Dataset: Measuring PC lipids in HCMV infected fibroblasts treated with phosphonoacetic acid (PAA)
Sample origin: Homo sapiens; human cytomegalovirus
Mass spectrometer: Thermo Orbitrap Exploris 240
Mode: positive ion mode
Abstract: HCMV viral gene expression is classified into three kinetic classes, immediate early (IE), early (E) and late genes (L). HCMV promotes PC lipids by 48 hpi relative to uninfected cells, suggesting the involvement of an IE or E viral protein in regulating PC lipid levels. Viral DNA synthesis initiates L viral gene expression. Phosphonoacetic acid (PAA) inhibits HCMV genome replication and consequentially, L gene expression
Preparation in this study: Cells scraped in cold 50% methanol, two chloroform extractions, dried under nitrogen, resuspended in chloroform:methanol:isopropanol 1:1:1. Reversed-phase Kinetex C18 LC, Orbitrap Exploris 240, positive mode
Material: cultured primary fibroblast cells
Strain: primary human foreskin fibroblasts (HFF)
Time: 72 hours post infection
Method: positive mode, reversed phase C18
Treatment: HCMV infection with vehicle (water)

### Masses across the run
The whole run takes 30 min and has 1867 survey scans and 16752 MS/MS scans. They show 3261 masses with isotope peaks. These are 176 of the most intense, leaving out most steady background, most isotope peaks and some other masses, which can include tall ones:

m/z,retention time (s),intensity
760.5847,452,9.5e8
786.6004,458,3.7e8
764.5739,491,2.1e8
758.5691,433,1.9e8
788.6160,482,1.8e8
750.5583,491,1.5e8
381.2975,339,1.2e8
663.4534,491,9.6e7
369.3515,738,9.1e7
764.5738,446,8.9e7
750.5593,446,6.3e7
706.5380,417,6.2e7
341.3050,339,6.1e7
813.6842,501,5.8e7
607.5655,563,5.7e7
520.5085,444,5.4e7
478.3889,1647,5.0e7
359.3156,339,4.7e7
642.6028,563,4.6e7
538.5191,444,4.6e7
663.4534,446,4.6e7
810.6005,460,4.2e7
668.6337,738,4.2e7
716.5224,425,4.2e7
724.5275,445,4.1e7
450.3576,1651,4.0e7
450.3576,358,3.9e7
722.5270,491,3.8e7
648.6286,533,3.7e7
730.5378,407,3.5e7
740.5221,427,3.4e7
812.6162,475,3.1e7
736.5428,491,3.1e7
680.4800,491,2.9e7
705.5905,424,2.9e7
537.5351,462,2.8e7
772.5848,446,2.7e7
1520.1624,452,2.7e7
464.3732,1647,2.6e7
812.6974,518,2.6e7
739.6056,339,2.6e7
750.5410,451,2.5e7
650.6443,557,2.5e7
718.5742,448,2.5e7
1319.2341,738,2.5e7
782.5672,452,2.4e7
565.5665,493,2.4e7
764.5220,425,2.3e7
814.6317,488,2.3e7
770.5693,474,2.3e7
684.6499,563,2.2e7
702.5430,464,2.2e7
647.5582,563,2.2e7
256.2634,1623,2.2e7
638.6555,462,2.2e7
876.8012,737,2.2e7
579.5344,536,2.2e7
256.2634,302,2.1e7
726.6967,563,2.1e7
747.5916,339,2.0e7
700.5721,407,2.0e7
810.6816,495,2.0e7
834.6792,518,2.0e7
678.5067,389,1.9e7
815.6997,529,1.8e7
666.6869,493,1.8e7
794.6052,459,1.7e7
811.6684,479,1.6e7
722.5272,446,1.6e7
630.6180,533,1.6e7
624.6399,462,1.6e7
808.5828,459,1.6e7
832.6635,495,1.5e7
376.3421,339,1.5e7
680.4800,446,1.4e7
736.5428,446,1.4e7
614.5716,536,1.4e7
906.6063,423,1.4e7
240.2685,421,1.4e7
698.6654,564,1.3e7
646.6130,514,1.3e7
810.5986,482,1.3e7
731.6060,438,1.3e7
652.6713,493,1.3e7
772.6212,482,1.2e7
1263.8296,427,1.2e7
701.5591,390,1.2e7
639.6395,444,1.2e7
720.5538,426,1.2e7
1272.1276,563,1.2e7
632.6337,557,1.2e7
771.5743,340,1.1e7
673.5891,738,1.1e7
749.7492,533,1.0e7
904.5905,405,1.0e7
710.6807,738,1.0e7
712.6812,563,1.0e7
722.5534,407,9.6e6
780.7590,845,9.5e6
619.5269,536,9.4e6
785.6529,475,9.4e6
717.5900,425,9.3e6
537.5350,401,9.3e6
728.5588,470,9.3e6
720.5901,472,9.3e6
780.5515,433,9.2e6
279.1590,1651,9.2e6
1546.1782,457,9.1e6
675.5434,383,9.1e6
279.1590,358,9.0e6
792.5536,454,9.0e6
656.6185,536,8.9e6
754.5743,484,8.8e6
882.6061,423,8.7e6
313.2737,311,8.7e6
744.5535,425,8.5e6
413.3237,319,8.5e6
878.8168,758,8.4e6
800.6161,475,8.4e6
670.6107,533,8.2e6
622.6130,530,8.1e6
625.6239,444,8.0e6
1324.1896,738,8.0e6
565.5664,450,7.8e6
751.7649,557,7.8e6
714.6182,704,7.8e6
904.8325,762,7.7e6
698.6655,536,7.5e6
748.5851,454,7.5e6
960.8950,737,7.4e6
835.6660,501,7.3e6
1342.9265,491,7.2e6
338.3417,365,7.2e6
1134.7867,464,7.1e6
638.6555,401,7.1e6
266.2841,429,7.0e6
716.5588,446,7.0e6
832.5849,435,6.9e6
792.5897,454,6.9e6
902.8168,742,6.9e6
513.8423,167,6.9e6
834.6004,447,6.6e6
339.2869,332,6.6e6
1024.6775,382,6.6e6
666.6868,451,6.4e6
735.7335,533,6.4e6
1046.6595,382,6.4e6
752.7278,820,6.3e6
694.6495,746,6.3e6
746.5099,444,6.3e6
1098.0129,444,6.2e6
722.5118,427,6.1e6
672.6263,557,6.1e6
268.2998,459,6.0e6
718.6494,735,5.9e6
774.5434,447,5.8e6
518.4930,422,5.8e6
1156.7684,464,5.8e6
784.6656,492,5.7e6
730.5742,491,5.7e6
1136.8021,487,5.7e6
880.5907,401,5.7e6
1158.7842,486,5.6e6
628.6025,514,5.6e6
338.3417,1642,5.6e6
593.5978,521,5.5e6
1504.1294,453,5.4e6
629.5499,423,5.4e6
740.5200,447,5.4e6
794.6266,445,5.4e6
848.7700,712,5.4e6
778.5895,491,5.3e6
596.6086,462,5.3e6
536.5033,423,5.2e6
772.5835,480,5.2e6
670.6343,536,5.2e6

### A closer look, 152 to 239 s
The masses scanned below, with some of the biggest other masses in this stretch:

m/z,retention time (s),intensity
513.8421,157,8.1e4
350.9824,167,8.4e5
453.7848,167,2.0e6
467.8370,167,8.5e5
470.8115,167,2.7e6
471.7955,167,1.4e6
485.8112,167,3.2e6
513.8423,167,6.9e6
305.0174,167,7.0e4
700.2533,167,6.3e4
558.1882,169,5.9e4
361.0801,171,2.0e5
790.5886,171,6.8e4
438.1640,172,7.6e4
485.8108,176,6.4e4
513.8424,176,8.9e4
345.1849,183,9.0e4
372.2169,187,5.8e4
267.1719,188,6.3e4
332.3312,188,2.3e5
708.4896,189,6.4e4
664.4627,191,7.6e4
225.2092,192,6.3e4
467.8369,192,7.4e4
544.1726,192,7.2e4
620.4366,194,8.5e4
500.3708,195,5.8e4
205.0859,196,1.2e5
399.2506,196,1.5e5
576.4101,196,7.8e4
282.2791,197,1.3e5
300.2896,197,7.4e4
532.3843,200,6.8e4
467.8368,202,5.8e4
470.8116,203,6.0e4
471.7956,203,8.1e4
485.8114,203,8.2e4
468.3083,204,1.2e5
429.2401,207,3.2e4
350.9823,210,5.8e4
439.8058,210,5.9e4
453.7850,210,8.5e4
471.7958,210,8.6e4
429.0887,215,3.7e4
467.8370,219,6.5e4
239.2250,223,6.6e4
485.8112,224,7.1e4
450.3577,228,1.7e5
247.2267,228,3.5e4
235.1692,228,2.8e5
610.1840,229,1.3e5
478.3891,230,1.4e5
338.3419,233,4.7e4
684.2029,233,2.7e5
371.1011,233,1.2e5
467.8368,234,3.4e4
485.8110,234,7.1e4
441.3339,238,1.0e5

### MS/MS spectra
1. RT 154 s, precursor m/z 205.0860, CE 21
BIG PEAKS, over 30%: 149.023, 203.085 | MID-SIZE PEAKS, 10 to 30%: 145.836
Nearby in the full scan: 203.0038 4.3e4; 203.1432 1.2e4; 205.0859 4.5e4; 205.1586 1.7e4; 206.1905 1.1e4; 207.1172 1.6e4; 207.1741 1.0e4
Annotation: Mass differences fit C4H8 to 149.023. Best ion formula, uncertain: C12H13O3+.

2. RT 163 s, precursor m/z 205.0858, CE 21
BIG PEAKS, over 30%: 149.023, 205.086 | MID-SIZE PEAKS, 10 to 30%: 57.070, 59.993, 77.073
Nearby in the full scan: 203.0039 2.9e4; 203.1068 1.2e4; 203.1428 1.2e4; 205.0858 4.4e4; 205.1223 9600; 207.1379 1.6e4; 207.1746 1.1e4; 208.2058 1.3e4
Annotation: Mass differences fit C4H8 to 149.023. Peaks explained: 149.023 C8H5O3+, 57.070 C4H9+. Composition C12H13O3+; not identified further. (p = 1.00)

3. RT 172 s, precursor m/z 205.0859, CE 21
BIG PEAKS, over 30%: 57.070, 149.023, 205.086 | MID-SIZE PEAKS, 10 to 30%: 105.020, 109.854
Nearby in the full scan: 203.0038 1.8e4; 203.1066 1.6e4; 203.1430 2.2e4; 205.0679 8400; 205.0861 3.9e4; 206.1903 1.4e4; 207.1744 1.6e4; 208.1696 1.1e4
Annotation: Mass differences fit C4H8 to 149.023. Peaks explained: 149.023 C8H5O3+, 57.070 C4H9+. Composition C12H13O3+; not identified further. (p = 1.00)

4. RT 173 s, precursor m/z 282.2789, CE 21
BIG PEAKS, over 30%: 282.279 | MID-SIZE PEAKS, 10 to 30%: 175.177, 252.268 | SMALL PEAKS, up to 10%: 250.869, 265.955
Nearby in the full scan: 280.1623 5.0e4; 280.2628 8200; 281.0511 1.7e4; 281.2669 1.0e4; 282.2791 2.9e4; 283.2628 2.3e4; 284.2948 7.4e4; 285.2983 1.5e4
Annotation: Mass differences fit CH2O to 252.268. Best ion formula, uncertain: C18H36NO+. Another ion of the same compound would help confirm this.

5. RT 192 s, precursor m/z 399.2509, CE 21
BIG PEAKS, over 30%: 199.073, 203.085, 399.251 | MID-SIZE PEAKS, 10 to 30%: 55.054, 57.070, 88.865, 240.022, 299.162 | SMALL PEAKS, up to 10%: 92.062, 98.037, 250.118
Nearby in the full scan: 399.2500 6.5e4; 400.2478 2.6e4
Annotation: Fragment formulas: 299.162 C12H28O6P+, 199.073 C6H16O5P+, 57.070 C4H9+. Best ion formula, uncertain: C18H40O7P+.

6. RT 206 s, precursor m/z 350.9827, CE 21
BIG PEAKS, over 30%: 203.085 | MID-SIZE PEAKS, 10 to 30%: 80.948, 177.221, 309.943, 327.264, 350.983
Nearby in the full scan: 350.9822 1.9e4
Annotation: Reads as inorganic or metal-containing ion. This scan alone may not settle the call. (p = 0.78)

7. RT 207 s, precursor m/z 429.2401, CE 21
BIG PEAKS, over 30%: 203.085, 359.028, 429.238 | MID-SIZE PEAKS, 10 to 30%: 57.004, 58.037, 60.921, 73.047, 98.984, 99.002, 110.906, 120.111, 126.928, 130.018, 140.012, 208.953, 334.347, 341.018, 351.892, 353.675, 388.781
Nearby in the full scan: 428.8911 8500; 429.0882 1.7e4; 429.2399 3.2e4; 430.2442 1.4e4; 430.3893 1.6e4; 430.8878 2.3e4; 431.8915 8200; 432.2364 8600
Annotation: Reads as siloxane background ion. This scan alone may not settle the call. (p = 0.93)

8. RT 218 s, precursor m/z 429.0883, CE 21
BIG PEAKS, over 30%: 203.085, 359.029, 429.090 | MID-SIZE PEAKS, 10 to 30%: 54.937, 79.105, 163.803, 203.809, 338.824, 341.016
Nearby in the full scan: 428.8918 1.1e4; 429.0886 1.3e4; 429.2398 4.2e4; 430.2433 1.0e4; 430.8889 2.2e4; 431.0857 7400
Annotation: Reads as siloxane background ion. (p = 0.95) The spectrum may be mixed.

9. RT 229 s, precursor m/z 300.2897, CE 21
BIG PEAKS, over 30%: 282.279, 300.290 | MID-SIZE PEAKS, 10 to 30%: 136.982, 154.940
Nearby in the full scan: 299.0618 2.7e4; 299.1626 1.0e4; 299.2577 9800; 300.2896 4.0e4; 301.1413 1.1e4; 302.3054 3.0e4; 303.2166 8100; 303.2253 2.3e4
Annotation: Mass differences fit H2O to 282.279. Likely formula C18H37NO2 ([M+H]+, ion C18H38NO2+). (p = 0.79)

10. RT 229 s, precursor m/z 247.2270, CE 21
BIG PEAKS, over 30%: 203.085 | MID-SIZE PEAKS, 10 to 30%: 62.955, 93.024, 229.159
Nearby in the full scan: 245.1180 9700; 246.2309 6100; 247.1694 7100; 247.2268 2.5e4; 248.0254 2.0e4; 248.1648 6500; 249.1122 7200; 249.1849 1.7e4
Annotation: Composition C14H31O3+; not identified further. This scan alone may not settle the call. Some main peaks are unassigned, so the spectrum may be mixed.

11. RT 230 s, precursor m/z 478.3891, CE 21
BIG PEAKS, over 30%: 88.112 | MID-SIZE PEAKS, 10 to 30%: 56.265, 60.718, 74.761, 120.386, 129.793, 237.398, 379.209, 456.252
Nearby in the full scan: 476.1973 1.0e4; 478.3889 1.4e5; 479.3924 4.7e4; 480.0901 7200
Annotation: Composition C29H52NO4+; not identified further. Some main peaks are unassigned, so the spectrum may be mixed.

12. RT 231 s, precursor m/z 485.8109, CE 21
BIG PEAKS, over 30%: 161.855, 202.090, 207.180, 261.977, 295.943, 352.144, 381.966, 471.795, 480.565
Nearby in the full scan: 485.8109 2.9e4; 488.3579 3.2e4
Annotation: Reads as inorganic or metal-containing ion. (p = 0.65)

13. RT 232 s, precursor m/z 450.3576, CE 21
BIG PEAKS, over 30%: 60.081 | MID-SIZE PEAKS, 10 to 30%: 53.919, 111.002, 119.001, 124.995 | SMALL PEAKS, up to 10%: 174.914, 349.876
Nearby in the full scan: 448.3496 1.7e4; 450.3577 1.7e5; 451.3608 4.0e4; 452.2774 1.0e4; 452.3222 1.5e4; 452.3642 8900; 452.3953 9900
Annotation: Best ion formula, uncertain: C27H48NO4+. (p = 0.65)

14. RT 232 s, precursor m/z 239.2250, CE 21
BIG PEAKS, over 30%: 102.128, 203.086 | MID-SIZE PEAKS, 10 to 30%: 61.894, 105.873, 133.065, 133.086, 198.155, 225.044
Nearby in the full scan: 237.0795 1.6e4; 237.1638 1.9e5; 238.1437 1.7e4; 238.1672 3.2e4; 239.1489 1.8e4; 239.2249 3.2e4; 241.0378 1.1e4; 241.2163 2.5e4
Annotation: No formula scored well. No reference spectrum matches.

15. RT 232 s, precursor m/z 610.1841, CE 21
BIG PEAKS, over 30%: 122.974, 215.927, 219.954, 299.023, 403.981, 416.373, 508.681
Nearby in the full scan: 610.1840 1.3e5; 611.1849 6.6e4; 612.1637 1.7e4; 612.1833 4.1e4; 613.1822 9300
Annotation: Reads as siloxane background ion. This scan alone may not settle the call. (p = 0.93)

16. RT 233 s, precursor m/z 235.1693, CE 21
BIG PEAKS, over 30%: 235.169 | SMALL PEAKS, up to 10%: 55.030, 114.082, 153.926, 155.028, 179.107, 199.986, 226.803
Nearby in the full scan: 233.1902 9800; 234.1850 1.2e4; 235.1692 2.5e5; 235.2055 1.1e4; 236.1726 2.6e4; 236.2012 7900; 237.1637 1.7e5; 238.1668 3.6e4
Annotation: Mass differences fit C4H8 to 179.107. Composition C15H23O2+; not identified further. This scan alone may not settle the call.

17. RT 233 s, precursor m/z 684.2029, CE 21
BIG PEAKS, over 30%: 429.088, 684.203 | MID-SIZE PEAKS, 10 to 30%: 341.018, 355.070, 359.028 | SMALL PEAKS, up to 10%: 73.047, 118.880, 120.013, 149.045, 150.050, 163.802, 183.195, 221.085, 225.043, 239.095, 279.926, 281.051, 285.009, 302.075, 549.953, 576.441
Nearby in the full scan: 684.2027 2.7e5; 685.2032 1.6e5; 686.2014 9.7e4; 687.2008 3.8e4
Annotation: Reads as siloxane background ion. (p = 0.95)

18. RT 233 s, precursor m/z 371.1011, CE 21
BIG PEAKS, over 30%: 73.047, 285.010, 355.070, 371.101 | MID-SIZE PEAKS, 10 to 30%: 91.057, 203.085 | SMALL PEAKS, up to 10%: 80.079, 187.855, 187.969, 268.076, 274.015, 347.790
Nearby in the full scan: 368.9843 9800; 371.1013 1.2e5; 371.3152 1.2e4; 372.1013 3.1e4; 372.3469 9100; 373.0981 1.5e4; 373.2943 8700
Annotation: Reads as siloxane background ion. (p = 0.95)

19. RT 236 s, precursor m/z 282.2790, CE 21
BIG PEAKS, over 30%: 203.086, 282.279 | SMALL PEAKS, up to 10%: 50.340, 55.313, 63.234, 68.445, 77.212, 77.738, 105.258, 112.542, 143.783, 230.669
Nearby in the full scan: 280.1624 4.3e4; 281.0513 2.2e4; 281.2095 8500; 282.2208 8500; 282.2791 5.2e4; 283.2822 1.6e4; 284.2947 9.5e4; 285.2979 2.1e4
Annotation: Composition C18H36NO+; not identified further. Another ion of the same compound would help confirm this.

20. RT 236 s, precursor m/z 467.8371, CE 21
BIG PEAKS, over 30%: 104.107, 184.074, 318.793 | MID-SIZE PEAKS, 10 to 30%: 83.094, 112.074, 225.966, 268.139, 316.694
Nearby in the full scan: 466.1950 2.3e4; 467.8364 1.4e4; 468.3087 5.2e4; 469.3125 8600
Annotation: Reads as inorganic or metal-containing ion. This scan alone may not settle the call. (p = 0.78) The spectrum may be mixed.

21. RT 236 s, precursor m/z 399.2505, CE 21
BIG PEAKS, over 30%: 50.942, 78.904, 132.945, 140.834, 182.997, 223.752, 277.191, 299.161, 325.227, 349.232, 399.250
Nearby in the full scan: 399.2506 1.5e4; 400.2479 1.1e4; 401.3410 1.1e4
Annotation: Composition C18H40O7P+; not identified further. This scan alone may not settle the call. Some main peaks are unassigned, so the spectrum may be mixed.

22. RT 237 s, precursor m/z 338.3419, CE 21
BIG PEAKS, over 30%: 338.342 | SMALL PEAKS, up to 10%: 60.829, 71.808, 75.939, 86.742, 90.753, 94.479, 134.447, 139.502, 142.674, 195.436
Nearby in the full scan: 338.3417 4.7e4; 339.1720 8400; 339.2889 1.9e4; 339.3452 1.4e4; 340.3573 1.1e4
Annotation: Best ion formula, uncertain: C22H44NO+. This scan alone may not settle the call.

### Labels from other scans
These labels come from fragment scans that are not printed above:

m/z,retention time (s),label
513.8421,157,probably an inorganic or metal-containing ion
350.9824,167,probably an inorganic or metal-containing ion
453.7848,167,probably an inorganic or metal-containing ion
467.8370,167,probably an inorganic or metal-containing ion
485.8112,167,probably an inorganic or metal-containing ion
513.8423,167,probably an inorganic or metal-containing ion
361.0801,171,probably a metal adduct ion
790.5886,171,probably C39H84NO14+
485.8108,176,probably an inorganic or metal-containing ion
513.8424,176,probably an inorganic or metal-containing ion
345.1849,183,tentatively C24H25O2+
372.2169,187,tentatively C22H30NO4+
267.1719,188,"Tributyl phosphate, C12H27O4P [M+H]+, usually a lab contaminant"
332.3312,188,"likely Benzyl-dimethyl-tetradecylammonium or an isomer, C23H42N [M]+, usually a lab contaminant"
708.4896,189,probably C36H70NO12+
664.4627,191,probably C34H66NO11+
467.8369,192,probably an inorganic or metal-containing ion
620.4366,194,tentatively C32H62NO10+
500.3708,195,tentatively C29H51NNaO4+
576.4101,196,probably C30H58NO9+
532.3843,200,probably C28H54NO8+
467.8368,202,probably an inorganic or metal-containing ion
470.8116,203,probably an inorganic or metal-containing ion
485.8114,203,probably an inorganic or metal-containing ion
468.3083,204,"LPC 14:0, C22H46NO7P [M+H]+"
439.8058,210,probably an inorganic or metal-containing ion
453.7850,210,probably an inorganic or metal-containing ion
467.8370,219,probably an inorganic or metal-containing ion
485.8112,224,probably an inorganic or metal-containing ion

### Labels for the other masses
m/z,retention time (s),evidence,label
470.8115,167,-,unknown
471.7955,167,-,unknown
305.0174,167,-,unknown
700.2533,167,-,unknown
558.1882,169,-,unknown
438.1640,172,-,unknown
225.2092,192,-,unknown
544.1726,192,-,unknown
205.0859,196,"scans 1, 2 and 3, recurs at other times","tentatively C12H13O3+ (perhaps background, or a peak's tail)"
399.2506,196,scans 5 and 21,tentatively C18H40O7P+
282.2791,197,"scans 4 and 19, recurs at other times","tentatively C18H36NO+ (perhaps background, or a peak's tail)"
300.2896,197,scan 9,probably C18H37NO2 [M+H]+
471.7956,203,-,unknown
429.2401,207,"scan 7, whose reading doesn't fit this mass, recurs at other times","unknown (perhaps background, or a peak's tail)"
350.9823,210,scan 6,probably an inorganic or metal-containing ion
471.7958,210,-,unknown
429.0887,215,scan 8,probably a siloxane background ion
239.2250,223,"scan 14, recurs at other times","unknown (perhaps background, or a peak's tail)"
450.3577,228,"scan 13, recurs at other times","tentatively C27H48NO4+ (perhaps background, or a peak's tail)"
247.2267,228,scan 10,probably C14H31O3+ (the spectrum may be mixed)
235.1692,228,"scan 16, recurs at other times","probably C15H23O2+ (perhaps background, or a peak's tail)"
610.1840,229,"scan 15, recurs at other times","probably a siloxane background ion (perhaps background, or a peak's tail)"
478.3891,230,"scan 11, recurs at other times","probably C29H52NO4+ (the spectrum may be mixed) (perhaps background, or a peak's tail)"
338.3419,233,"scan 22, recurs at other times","tentatively C22H44NO+ (perhaps background, or a peak's tail)"
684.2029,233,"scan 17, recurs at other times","probably a siloxane background ion (perhaps background, or a peak's tail)"
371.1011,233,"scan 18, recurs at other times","probably a siloxane background ion (perhaps background, or a peak's tail)"
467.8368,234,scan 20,probably an inorganic or metal-containing ion
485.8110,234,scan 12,probably an inorganic or metal-containing ion
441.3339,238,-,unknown